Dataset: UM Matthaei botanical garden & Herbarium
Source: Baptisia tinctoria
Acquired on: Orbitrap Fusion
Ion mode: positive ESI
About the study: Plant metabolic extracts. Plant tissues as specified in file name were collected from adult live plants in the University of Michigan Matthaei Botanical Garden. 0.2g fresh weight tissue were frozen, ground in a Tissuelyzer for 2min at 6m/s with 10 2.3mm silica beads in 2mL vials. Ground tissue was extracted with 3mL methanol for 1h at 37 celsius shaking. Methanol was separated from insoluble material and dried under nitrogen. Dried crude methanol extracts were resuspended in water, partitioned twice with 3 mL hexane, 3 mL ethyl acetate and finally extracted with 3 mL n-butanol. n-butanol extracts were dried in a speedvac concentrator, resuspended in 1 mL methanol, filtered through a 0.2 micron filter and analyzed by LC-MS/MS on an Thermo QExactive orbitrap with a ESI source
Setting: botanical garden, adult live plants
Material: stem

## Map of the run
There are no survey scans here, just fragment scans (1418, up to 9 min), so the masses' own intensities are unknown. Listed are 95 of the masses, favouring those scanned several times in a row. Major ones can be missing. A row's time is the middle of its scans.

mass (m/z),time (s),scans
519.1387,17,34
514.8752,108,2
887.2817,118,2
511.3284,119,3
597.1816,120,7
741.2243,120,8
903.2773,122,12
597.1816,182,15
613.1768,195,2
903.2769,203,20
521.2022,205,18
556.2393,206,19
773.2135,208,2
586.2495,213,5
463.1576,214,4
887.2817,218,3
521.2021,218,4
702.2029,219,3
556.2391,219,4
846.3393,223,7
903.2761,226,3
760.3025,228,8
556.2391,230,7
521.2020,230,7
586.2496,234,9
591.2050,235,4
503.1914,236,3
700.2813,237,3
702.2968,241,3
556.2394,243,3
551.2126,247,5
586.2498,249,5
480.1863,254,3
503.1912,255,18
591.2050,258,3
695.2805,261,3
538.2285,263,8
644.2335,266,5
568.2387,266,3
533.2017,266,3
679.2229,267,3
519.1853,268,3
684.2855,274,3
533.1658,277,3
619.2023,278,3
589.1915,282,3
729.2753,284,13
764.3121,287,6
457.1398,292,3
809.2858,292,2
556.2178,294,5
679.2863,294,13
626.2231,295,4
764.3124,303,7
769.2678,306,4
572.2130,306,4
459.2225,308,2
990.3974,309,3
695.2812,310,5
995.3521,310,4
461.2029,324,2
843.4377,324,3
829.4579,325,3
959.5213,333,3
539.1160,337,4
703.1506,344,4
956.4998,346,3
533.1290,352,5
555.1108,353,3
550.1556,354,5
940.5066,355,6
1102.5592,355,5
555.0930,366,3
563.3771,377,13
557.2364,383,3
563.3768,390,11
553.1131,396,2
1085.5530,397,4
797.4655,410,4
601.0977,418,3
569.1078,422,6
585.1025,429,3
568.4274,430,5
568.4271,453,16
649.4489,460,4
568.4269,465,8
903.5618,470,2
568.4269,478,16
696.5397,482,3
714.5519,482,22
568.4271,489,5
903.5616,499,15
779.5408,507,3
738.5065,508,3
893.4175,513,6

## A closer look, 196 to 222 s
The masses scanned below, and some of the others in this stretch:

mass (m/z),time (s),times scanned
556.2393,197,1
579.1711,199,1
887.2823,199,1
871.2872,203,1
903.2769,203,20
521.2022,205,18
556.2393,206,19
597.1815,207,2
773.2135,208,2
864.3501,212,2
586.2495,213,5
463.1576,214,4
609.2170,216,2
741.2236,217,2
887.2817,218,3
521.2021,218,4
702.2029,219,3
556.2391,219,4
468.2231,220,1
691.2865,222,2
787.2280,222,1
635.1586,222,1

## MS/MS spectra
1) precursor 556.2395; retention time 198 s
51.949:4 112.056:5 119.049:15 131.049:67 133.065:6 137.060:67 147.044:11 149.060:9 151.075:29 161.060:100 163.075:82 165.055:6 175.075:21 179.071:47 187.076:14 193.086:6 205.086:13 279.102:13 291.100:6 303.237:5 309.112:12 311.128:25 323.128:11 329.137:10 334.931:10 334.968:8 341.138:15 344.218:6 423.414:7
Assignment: [M+NH4]+ of C26H34O12; a weak lead is COc1cc(C(OC2OC(CO)C(O)C(O)C2O)C(CO)Oc2ccc(C=CCO)cc2OC)ccc1O or something close to it. Estimated probability 0.53.
Peaks:
  279.102 C18H15O3+
  205.086 C12H13O3+
  193.086 C11H13O3+
  187.076 C12H11O2+
  179.071 C10H11O3+
  175.075 C11H11O2+
  165.055 C9H9O3+
  163.075 C10H11O2+
  161.060 C10H9O2+
  151.075 C9H11O2+
  149.060 C9H9O2+
  147.044 C9H7O2+
  137.060 C8H9O2+
  133.065 C9H9O+
  131.049 C9H7O+
  119.049 C8H7O+

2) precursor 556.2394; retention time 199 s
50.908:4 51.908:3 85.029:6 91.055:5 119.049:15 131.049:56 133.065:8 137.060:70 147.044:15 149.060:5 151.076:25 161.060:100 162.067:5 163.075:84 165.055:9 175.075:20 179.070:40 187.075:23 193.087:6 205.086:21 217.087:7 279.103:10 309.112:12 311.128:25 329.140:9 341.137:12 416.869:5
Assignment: [M+NH4]+ of C26H34O12; a weak lead is COc1cc(C(OC2OC(CO)C(O)C(O)C2O)C(CO)Oc2ccc(C=CCO)cc2OC)ccc1O or something close to it. Estimated probability 0.53.
Peaks:
  217.087 C13H13O3+
  205.086 C12H13O3+
  193.087 C11H13O3+
  187.075 C12H11O2+
  179.070 C10H11O3+
  175.075 C11H11O2+
  165.055 C9H9O3+
  163.075 C10H11O2+
  161.060 C10H9O2+
  151.076 C9H11O2+
  149.060 C9H9O2+
  147.044 C9H7O2+
  137.060 C8H9O2+
  133.065 C9H9O+
  131.049 C9H7O+
  119.049 C8H7O+
  91.055 C7H7+
  85.029 C4H5O2+

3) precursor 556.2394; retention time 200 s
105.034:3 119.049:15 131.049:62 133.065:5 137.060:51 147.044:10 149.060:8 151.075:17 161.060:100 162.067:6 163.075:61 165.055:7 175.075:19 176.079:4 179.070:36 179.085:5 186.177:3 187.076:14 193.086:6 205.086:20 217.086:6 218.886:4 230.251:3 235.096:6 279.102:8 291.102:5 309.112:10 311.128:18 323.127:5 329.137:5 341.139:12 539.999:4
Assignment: [M+NH4]+ of C26H34O12; a weak lead is COc1cc(C(OC2OC(CO)C(O)C(O)C2O)C(CO)Oc2ccc(C=CCO)cc2OC)ccc1O or something close to it. Estimated probability 0.53.
Peaks:
  291.102 C19H15O3+
  279.102 C18H15O3+
  217.086 C13H13O3+
  205.086 C12H13O3+
  193.086 C11H13O3+
  187.076 C12H11O2+
  179.070 C10H11O3+
  175.075 C11H11O2+
  165.055 C9H9O3+
  163.075 C10H11O2+
  161.060 C10H9O2+
  151.075 C9H11O2+
  149.060 C9H9O2+
  147.044 C9H7O2+
  137.060 C8H9O2+
  133.065 C9H9O+
  131.049 C9H7O+
  119.049 C8H7O+

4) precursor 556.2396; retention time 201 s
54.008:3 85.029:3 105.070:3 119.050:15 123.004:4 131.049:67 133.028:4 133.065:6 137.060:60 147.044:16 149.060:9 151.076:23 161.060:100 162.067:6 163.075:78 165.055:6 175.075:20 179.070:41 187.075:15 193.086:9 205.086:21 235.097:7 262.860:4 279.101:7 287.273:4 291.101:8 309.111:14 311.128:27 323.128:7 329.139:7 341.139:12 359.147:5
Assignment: [M+NH4]+ of C26H34O12; a weak lead is COc1cc(C(OC2OC(CO)C(O)C(O)C2O)C(CO)Oc2ccc(C=CCO)cc2OC)ccc1O or something close to it. Estimated probability 0.53.
Peaks:
  329.139 C19H21O5+
  291.101 C19H15O3+
  287.273 C21H35+
  235.097 C13H15O4+
  205.086 C12H13O3+
  193.086 C11H13O3+
  187.075 C12H11O2+
  179.070 C10H11O3+
  175.075 C11H11O2+
  165.055 C9H9O3+
  163.075 C10H11O2+
  161.060 C10H9O2+
  151.076 C9H11O2+
  149.060 C9H9O2+
  147.044 C9H7O2+
  137.060 C8H9O2+
  133.065 C9H9O+
  131.049 C9H7O+
  119.050 C8H7O+

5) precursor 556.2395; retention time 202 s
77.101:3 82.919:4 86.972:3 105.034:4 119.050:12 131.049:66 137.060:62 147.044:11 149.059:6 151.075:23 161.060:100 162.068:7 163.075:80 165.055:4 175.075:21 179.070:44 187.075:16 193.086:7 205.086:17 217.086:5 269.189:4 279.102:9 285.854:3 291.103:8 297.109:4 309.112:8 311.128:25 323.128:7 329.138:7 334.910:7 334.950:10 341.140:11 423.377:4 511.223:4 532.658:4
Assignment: [M+NH4]+ of C26H34O12; a weak lead is COc1cc(C(OC2OC(CO)C(O)C(O)C2O)C(CO)Oc2ccc(C=CCO)cc2OC)ccc1O or something close to it. Estimated probability 0.53.
Peaks:
  329.138 C19H21O5+
  291.103 C19H15O3+
  279.102 C18H15O3+
  217.086 C13H13O3+
  205.086 C12H13O3+
  193.086 C11H13O3+
  187.075 C12H11O2+
  179.070 C10H11O3+
  175.075 C11H11O2+
  165.055 C9H9O3+
  163.075 C10H11O2+
  161.060 C10H9O2+
  151.075 C9H11O2+
  149.059 C9H9O2+
  147.044 C9H7O2+
  137.060 C8H9O2+
  131.049 C9H7O+
  119.050 C8H7O+
  105.034 C7H5O+

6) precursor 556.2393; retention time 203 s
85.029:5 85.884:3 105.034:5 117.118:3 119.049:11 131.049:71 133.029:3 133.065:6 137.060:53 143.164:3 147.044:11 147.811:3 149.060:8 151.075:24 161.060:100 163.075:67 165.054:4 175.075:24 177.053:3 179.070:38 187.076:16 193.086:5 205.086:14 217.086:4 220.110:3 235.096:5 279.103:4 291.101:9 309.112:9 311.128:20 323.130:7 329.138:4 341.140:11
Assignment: [M+NH4]+ of C26H34O12; a weak lead is COc1cc(C(OC2OC(CO)C(O)C(O)C2O)C(CO)Oc2ccc(C=CCO)cc2OC)ccc1O or something close to it. Estimated probability 0.53.
Peaks:
  329.138 C19H21O5+
  235.096 C13H15O4+
  205.086 C12H13O3+
  193.086 C11H13O3+
  187.076 C12H11O2+
  179.070 C10H11O3+
  175.075 C11H11O2+
  165.054 C9H9O3+
  163.075 C10H11O2+
  161.060 C10H9O2+
  151.075 C9H11O2+
  149.060 C9H9O2+
  147.044 C9H7O2+
  137.060 C8H9O2+
  133.065 C9H9O+
  131.049 C9H7O+
  119.049 C8H7O+
  105.034 C7H5O+
  85.029 C4H5O2+

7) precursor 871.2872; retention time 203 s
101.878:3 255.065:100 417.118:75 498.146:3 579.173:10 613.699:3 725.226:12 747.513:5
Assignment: Ion C39H51O22+, likely [M+H]+ of C39H50O22; structure open. Estimated probability 0.79. Likely class: Flavonoids.
Candidates for C39H50O22 [M+H]+, with the chance of each:
  CC1OC(OCC2OC(Oc3c(-c4ccc(O)cc4)oc4cc(OC5OC(C)C(O)C(O)C5O)ccc4c3=O)C(OC3OC(C)C(O)C(O)C3O)C(O)C2O)C(O)C(O)C1O, p=0.13
  other, p=0.87
Peaks:
  579.173 C27H31O14+
  417.118 C21H21O9+
  255.065 C15H11O4+

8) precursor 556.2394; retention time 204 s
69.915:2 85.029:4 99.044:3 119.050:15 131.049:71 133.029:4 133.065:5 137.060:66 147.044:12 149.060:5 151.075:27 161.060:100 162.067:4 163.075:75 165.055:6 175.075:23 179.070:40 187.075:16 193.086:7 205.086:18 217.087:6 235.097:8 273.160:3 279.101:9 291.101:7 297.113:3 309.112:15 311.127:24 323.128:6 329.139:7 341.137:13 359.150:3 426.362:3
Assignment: [M+NH4]+ of C26H34O12; a weak lead is COc1cc(C(OC2OC(CO)C(O)C(O)C2O)C(CO)Oc2ccc(C=CCO)cc2OC)ccc1O or something close to it. Estimated probability 0.53.
Peaks:
  329.139 C19H21O5+
  291.101 C19H15O3+
  279.101 C18H15O3+
  235.097 C13H15O4+
  217.087 C13H13O3+
  205.086 C12H13O3+
  193.086 C11H13O3+
  187.075 C12H11O2+
  179.070 C10H11O3+
  175.075 C11H11O2+
  165.055 C9H9O3+
  163.075 C10H11O2+
  161.060 C10H9O2+
  151.075 C9H11O2+
  149.060 C9H9O2+
  147.044 C9H7O2+
  137.060 C8H9O2+
  133.065 C9H9O+
  133.029 C8H5O2+
  131.049 C9H7O+
  119.050 C8H7O+

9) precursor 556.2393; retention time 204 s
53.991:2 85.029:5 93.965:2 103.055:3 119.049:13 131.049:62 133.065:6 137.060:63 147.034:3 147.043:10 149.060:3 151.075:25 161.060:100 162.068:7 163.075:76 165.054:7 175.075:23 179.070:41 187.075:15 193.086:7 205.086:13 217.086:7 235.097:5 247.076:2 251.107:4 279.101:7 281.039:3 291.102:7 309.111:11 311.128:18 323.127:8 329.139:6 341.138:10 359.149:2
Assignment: [M+NH4]+ of C26H34O12; a weak lead is COc1cc(C(OC2OC(CO)C(O)C(O)C2O)C(CO)Oc2ccc(C=CCO)cc2OC)ccc1O or something close to it. Estimated probability 0.53.
Peaks:
  329.139 C19H21O5+
  291.102 C19H15O3+
  279.101 C18H15O3+
  235.097 C13H15O4+
  217.086 C13H13O3+
  205.086 C12H13O3+
  193.086 C11H13O3+
  187.075 C12H11O2+
  179.070 C10H11O3+
  175.075 C11H11O2+
  165.054 C9H9O3+
  163.075 C10H11O2+
  161.060 C10H9O2+
  151.075 C9H11O2+
  147.043 C9H7O2+
  137.060 C8H9O2+
  133.065 C9H9O+
  131.049 C9H7O+
  119.049 C8H7O+
  85.029 C4H5O2+

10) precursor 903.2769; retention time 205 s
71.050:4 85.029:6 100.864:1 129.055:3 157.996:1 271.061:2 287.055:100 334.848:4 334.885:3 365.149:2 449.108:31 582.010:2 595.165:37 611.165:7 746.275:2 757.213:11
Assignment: Ion C39H51O24+, likely [M+H]+ of C39H50O24; structure open. Estimated probability 1.00.
Peaks:
  611.165 C20H35O21+
  595.165 C27H31O15+
  449.108 C21H21O11+
  287.055 C15H11O6+
  85.029 C4H5O2+

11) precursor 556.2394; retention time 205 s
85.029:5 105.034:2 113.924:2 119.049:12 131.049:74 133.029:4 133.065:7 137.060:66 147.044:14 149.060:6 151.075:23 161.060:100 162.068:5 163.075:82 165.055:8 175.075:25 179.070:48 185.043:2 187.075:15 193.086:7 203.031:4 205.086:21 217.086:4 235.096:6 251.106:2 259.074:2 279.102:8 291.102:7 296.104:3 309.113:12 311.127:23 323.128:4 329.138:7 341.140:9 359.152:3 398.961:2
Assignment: [M+NH4]+ of C26H34O12; a weak lead is COc1cc(C(OC2OC(CO)C(O)C(O)C2O)C(CO)Oc2ccc(C=CCO)cc2OC)ccc1O or something close to it. Estimated probability 0.53.
Peaks:
  329.138 C19H21O5+
  291.102 C19H15O3+
  279.102 C18H15O3+
  235.096 C13H15O4+
  217.086 C13H13O3+
  205.086 C12H13O3+
  193.086 C11H13O3+
  187.075 C12H11O2+
  179.070 C10H11O3+
  175.075 C11H11O2+
  165.055 C9H9O3+
  163.075 C10H11O2+
  161.060 C10H9O2+
  151.075 C9H11O2+
  149.060 C9H9O2+
  147.044 C9H7O2+
  137.060 C8H9O2+
  133.065 C9H9O+
  131.049 C9H7O+
  119.049 C8H7O+
  85.029 C4H5O2+

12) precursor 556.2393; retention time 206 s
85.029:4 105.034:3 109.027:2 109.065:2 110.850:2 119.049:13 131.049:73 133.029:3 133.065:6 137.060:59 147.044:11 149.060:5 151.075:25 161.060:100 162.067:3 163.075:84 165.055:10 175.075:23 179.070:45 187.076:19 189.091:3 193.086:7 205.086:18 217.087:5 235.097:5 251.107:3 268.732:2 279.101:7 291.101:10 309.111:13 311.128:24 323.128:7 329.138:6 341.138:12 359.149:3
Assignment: [M+NH4]+ of C26H34O12; a weak lead is COc1cc(C(OC2OC(CO)C(O)C(O)C2O)C(CO)Oc2ccc(C=CCO)cc2OC)ccc1O or something close to it. Estimated probability 0.53.
Peaks:
  329.138 C19H21O5+
  291.101 C19H15O3+
  279.101 C18H15O3+
  235.097 C13H15O4+
  217.087 C13H13O3+
  205.086 C12H13O3+
  193.086 C11H13O3+
  187.076 C12H11O2+
  179.070 C10H11O3+
  175.075 C11H11O2+
  165.055 C9H9O3+
  163.075 C10H11O2+
  161.060 C10H9O2+
  151.075 C9H11O2+
  149.060 C9H9O2+
  147.044 C9H7O2+
  137.060 C8H9O2+
  133.065 C9H9O+
  131.049 C9H7O+
  119.049 C8H7O+

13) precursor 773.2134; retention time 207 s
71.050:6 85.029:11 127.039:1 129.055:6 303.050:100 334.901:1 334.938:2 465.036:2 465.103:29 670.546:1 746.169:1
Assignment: Ion C33H41O21+, likely [M+H]+ of C33H40O21; structure open. Estimated probability 1.00. Likely class: Flavonoids.
Candidates for C33H40O21 [M+H]+, with the chance of each:
  CC1OC(OC2C(Oc3c(-c4ccc(O)c(O)c4)oc4cc(OC5OC(CO)C(O)C(O)C5O)cc(O)c4c3=O)OC(CO)C(O)C2O)C(O)C(O)C1O, p=0.08
  CC1OC(OCC2OC(Oc3c(-c4ccc(O)cc4)oc4cc(O)c(OC5OC(CO)C(O)C(O)C5O)c(O)c4c3=O)C(O)C(O)C2O)C(O)C(O)C1O, p=0.04
  CC1OC(OCC2OC(Oc3cc(O)c4c(=O)c(OC5OC(CO)C(O)C(O)C5O)c(-c5ccc(O)c(O)c5)oc4c3)C(O)C(O)C2O)C(O)C(O)C1O, p=0.03
  other, p=0.85
Peaks:
  465.103 C21H21O12+
  303.050 C15H11O7+
  129.055 C6H9O3+
  85.029 C4H5O2+
  71.050 C4H7O+

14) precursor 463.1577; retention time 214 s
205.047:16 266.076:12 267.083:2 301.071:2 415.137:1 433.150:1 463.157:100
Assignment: [M+Na]+ of C21H28O10; best candidate, uncertain: COc1cc(C(O)C(CO)Oc2c(OC)cc(C(O)C(O)CO)cc2OC)ccc1O. Estimated probability 0.61.
Candidates for C21H28O10 [M+Na]+, with the chance of each:
  COc1cc(C(O)C(CO)Oc2c(OC)cc(C(O)C(O)CO)cc2OC)ccc1O, p=0.61
  other, p=0.39
Peaks:
  463.157 precursor
  415.137 C20H24NaO8+ (loss of CH4O2)
  266.076 C11H15NaO6+•
  205.047 C9H10NaO4+

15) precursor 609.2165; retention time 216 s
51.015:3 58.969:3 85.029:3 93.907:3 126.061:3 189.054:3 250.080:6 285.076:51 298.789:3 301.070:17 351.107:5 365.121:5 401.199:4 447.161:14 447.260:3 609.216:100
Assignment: Best ion formula, uncertain: C27H38NaO14+. A better scan would help confirm this. Estimated probability 0.71.
Peaks:
  609.216 precursor
  365.121 C16H22NaO8+
  351.107 C17H19O8+
  301.070 C16H13O6+
  285.076 C16H13O5+
  85.029 C4H5O2+

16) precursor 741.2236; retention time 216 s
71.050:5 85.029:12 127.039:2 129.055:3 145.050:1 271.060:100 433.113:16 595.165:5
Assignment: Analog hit: Kaempferol 3-O-neohesperidoside 7-O-glucoside | CC1OC(OC2C(Oc3c(-c4ccc(O)cc4)oc4cc(OC5OC(CO)C(O)C(O)C5O)cc(O)c4c3=O)OC(CO)C(O)C2O)C(O)C(O)C1O | [M+H]+ | delta -15.9949 | -O. Formula C33H40O19, [M+H]+. Probably one oxygen fewer (a deoxy form); the site is not known.
Peaks:
  595.165 C27H31O15+
  433.113 C21H21O10+
  271.060 C15H11O5+
  145.050 C6H9O4+
  129.055 C6H9O3+
  85.029 C4H5O2+
  71.050 C4H7O+

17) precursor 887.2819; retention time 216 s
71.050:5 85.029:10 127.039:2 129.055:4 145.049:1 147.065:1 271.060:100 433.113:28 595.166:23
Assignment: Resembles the [M+H]+ spectrum of a known compound (CC1OC(OCC2OC(Oc3c(-c4ccc(O)cc4)oc4cc(OC5OC(CO)C(O)C(O)C5OC5OC(C)C(O)C(O)C5O)cc(O)c4c3=O)C(O)C(O)C2O)C(O)C(O)C1O, m/z 903.2765); the precursor differs by -O. That gives C39H50O23 ([M+H]+). Likely change: one oxygen fewer (a deoxy form). Treat the relationship as a lead only.
Peaks:
  595.166 C27H31O15+
  433.113 C21H21O10+
  271.060 C15H11O5+
  147.065 C6H11O4+
  129.055 C6H9O3+
  85.029 C4H5O2+
  71.050 C4H7O+

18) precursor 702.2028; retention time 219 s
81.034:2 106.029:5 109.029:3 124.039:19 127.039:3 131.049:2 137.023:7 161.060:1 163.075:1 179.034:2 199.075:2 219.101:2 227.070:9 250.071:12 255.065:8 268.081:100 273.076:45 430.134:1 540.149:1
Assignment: Best ion formula, uncertain: C33H36NO16+. Estimated probability 0.51.
Peaks:
  273.076 C15H13O5+
  268.081 C12H14NO6+
  255.065 C15H11O4+
  250.071 C12H12NO5+
  227.070 C14H11O3+
  137.023 C7H5O3+

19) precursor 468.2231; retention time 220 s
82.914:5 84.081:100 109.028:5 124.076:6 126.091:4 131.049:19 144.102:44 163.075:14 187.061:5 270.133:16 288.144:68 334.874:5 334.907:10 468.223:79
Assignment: Fragments with one fitting formula: 144.102 C7H14NO2+, 124.076 C7H10NO+, 84.081 C5H10N+. Possible markers: 84.081 (lysine or pipecolate immonium).

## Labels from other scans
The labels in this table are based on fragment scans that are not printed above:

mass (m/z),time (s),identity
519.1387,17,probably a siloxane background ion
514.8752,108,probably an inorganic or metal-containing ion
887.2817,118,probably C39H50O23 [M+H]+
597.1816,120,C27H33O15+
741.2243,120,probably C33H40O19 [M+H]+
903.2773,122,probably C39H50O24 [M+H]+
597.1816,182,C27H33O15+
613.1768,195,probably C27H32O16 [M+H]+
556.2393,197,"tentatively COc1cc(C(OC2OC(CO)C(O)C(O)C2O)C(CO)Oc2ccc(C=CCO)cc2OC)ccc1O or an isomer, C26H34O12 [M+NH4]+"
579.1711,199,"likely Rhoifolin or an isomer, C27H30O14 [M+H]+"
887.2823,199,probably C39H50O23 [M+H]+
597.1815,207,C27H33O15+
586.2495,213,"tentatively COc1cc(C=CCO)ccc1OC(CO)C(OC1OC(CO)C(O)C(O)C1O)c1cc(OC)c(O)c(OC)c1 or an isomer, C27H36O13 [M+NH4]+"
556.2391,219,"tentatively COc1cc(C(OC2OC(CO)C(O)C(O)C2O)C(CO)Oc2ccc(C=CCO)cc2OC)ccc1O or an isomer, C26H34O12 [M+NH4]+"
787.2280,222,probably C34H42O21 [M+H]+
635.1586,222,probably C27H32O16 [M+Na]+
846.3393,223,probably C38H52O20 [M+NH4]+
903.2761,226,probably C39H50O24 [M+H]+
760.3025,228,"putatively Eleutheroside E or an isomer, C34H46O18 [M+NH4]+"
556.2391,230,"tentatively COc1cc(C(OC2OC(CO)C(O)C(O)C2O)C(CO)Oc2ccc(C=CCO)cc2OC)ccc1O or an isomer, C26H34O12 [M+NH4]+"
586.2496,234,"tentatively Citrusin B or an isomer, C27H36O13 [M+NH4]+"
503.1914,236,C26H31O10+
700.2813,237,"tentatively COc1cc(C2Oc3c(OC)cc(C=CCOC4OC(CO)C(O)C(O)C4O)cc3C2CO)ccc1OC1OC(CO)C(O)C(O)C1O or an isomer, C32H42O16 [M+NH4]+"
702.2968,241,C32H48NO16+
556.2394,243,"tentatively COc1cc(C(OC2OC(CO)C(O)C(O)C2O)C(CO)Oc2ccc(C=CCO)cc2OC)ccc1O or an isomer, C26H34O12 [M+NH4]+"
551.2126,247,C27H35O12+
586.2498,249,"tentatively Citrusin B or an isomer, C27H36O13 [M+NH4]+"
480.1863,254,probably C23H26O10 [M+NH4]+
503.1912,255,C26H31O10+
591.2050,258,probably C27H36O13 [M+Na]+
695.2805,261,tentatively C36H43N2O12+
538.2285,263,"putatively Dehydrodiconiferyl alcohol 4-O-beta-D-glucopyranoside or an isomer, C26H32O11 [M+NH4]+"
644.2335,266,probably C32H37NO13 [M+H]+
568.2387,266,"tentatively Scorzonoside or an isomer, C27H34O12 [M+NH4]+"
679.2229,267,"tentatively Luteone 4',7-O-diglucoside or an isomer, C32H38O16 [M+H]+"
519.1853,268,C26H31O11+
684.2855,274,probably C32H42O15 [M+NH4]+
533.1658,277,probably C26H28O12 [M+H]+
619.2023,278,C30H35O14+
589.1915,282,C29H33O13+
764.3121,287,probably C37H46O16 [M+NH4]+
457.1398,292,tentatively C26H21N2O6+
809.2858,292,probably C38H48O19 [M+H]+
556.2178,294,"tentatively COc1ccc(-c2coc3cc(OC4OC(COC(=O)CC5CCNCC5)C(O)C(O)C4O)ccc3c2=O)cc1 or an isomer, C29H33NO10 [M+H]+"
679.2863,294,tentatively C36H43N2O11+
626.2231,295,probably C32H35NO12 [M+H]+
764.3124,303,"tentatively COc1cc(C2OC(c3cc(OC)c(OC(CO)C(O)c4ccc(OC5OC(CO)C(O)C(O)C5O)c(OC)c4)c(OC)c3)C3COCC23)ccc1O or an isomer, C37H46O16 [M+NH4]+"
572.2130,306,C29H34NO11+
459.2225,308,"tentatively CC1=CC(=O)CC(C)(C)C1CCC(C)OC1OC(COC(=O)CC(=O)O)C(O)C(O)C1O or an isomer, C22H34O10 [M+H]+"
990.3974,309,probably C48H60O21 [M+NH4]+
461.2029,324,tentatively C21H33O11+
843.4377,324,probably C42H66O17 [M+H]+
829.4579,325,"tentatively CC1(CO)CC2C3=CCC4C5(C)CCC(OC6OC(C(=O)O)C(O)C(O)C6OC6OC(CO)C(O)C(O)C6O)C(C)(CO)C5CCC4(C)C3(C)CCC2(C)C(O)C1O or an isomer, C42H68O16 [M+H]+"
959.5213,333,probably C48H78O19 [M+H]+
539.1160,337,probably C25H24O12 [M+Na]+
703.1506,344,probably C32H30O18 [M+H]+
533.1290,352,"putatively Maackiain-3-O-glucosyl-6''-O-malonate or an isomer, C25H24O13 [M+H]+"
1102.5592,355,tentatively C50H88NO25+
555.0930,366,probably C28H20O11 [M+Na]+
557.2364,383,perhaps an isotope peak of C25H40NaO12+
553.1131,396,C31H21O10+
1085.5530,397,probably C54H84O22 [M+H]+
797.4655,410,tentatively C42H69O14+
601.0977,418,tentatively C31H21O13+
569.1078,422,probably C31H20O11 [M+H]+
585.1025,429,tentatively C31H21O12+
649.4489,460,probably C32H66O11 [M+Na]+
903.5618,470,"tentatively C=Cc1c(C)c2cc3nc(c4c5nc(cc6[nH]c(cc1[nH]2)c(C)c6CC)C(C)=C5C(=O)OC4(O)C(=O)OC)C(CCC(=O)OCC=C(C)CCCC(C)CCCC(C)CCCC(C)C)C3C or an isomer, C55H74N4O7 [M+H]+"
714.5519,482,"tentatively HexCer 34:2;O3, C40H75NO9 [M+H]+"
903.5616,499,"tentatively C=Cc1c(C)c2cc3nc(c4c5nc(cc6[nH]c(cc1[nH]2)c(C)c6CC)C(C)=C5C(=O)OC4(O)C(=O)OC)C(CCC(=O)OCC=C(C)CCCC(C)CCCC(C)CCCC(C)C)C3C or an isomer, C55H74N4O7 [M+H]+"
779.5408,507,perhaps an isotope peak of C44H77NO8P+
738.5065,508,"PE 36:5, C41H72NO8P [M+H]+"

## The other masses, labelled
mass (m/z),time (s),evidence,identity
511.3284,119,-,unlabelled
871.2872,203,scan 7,probably C39H50O22 [M+H]+
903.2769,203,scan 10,probably C39H50O24 [M+H]+
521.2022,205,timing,probably [M+H-H2O]+ of the molecule that gives 556.2393 (C26H34O12)
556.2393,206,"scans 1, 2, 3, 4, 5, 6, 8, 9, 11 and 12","tentatively COc1cc(C(OC2OC(CO)C(O)C(O)C2O)C(CO)Oc2ccc(C=CCO)cc2OC)ccc1O or an isomer, C26H34O12 [M+NH4]+"
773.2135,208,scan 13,probably C33H40O21 [M+H]+
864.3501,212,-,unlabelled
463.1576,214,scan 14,"tentatively COc1cc(C(O)C(CO)Oc2c(OC)cc(C(O)C(O)CO)cc2OC)ccc1O, C21H28O10 [M+Na]+"
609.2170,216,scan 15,tentatively C27H38NaO14+
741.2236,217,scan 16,probably C33H40O19 [M+H]+
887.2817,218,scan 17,probably C39H50O23 [M+H]+
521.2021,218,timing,probably [M+H-H2O]+ of the molecule that gives 556.2391 (C26H34O12)
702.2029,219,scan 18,tentatively C33H36NO16+
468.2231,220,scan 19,unlabelled
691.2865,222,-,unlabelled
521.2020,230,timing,probably [M+H-H2O]+ of the molecule that gives 556.2391 (C26H34O12)
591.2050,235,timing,probably [M+Na]+ of the molecule that gives 586.2496 (tentatively Citrusin B or an isomer)
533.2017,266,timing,probably [M+H-H2O]+ of the molecule that gives 568.2387 (tentatively Scorzonoside or an isomer)
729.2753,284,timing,probably [M+H-H2O]+ of the molecule that gives 764.3121 (C37H46O16)
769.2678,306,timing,probably [M+Na]+ of the molecule that gives 764.3124 (C37H46O16)
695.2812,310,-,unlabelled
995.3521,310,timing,probably [M+Na]+ of the molecule that gives 990.3974 (C48H60O21)
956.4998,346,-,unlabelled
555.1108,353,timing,probably [M+Na]+ of the molecule that gives 533.1290 (putatively Maackiain-3-O-glucosyl-6''-O-malonate or an isomer)
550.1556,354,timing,probably [M+NH4]+ of the molecule that gives 533.1290 (putatively Maackiain-3-O-glucosyl-6''-O-malonate or an isomer)
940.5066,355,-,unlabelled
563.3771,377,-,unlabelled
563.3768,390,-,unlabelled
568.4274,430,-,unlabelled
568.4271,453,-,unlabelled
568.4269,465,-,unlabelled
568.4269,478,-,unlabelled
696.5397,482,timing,probably [M+H-H2O]+ of the molecule that gives 714.5519 (tentatively HexCer 34:2;O3)
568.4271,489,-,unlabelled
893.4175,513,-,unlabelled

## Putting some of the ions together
- At 206 s, 2 masses probably come from one molecule, tentatively COc1cc(C(OC2OC(CO)C(O)C(O)C2O)C(CO)Oc2ccc(C=CCO)cc2OC)ccc1O or an isomer (C26H34O12): 556.2393 [M+NH4]+ and 521.2022 [M+H-H2O]+.
- At 219 s, 2 masses probably come from one molecule, tentatively COc1cc(C(OC2OC(CO)C(O)C(O)C2O)C(CO)Oc2ccc(C=CCO)cc2OC)ccc1O or an isomer (C26H34O12): 556.2391 [M+NH4]+ and 521.2021 [M+H-H2O]+.
- At 230 s, 2 masses probably come from one molecule, tentatively COc1cc(C(OC2OC(CO)C(O)C(O)C2O)C(CO)Oc2ccc(C=CCO)cc2OC)ccc1O or an isomer (C26H34O12): 556.2391 [M+NH4]+ and 521.2020 [M+H-H2O]+.
- At 234 s, 2 masses probably come from one molecule, tentatively Citrusin B or an isomer (C27H36O13): 586.2496 [M+NH4]+ and 591.2050 [M+Na]+.
- At 266 s, 2 masses probably come from one molecule, tentatively Scorzonoside or an isomer (C27H34O12): 568.2387 [M+NH4]+ and 533.2017 [M+H-H2O]+.
- At 287 s, 2 masses probably come from one molecule, C37H46O16: 764.3121 [M+NH4]+ and 729.2753 [M+H-H2O]+.
- At 303 s, 2 masses probably come from one molecule, tentatively COc1cc(C2OC(c3cc(OC)c(OC(CO)C(O)c4ccc(OC5OC(CO)C(O)C(O)C5O)c(OC)c4)c(OC)c3)C3COCC23)ccc1O or an isomer (C37H46O16): 764.3124 [M+NH4]+ and 769.2678 [M+Na]+.
- At 309 s, 2 masses probably come from one molecule, C48H60O21: 990.3974 [M+NH4]+ and 995.3521 [M+Na]+.
- At 352 s, 3 masses probably come from one molecule, putatively Maackiain-3-O-glucosyl-6''-O-malonate or an isomer (C25H24O13): 533.1290 [M+H]+, 555.1108 [M+Na]+ and 550.1556 [M+NH4]+.
- At 482 s, 2 masses probably come from one molecule, tentatively HexCer 34:2;O3 (C40H75NO9): 714.5519 [M+H]+ and 696.5397 [M+H-H2O]+.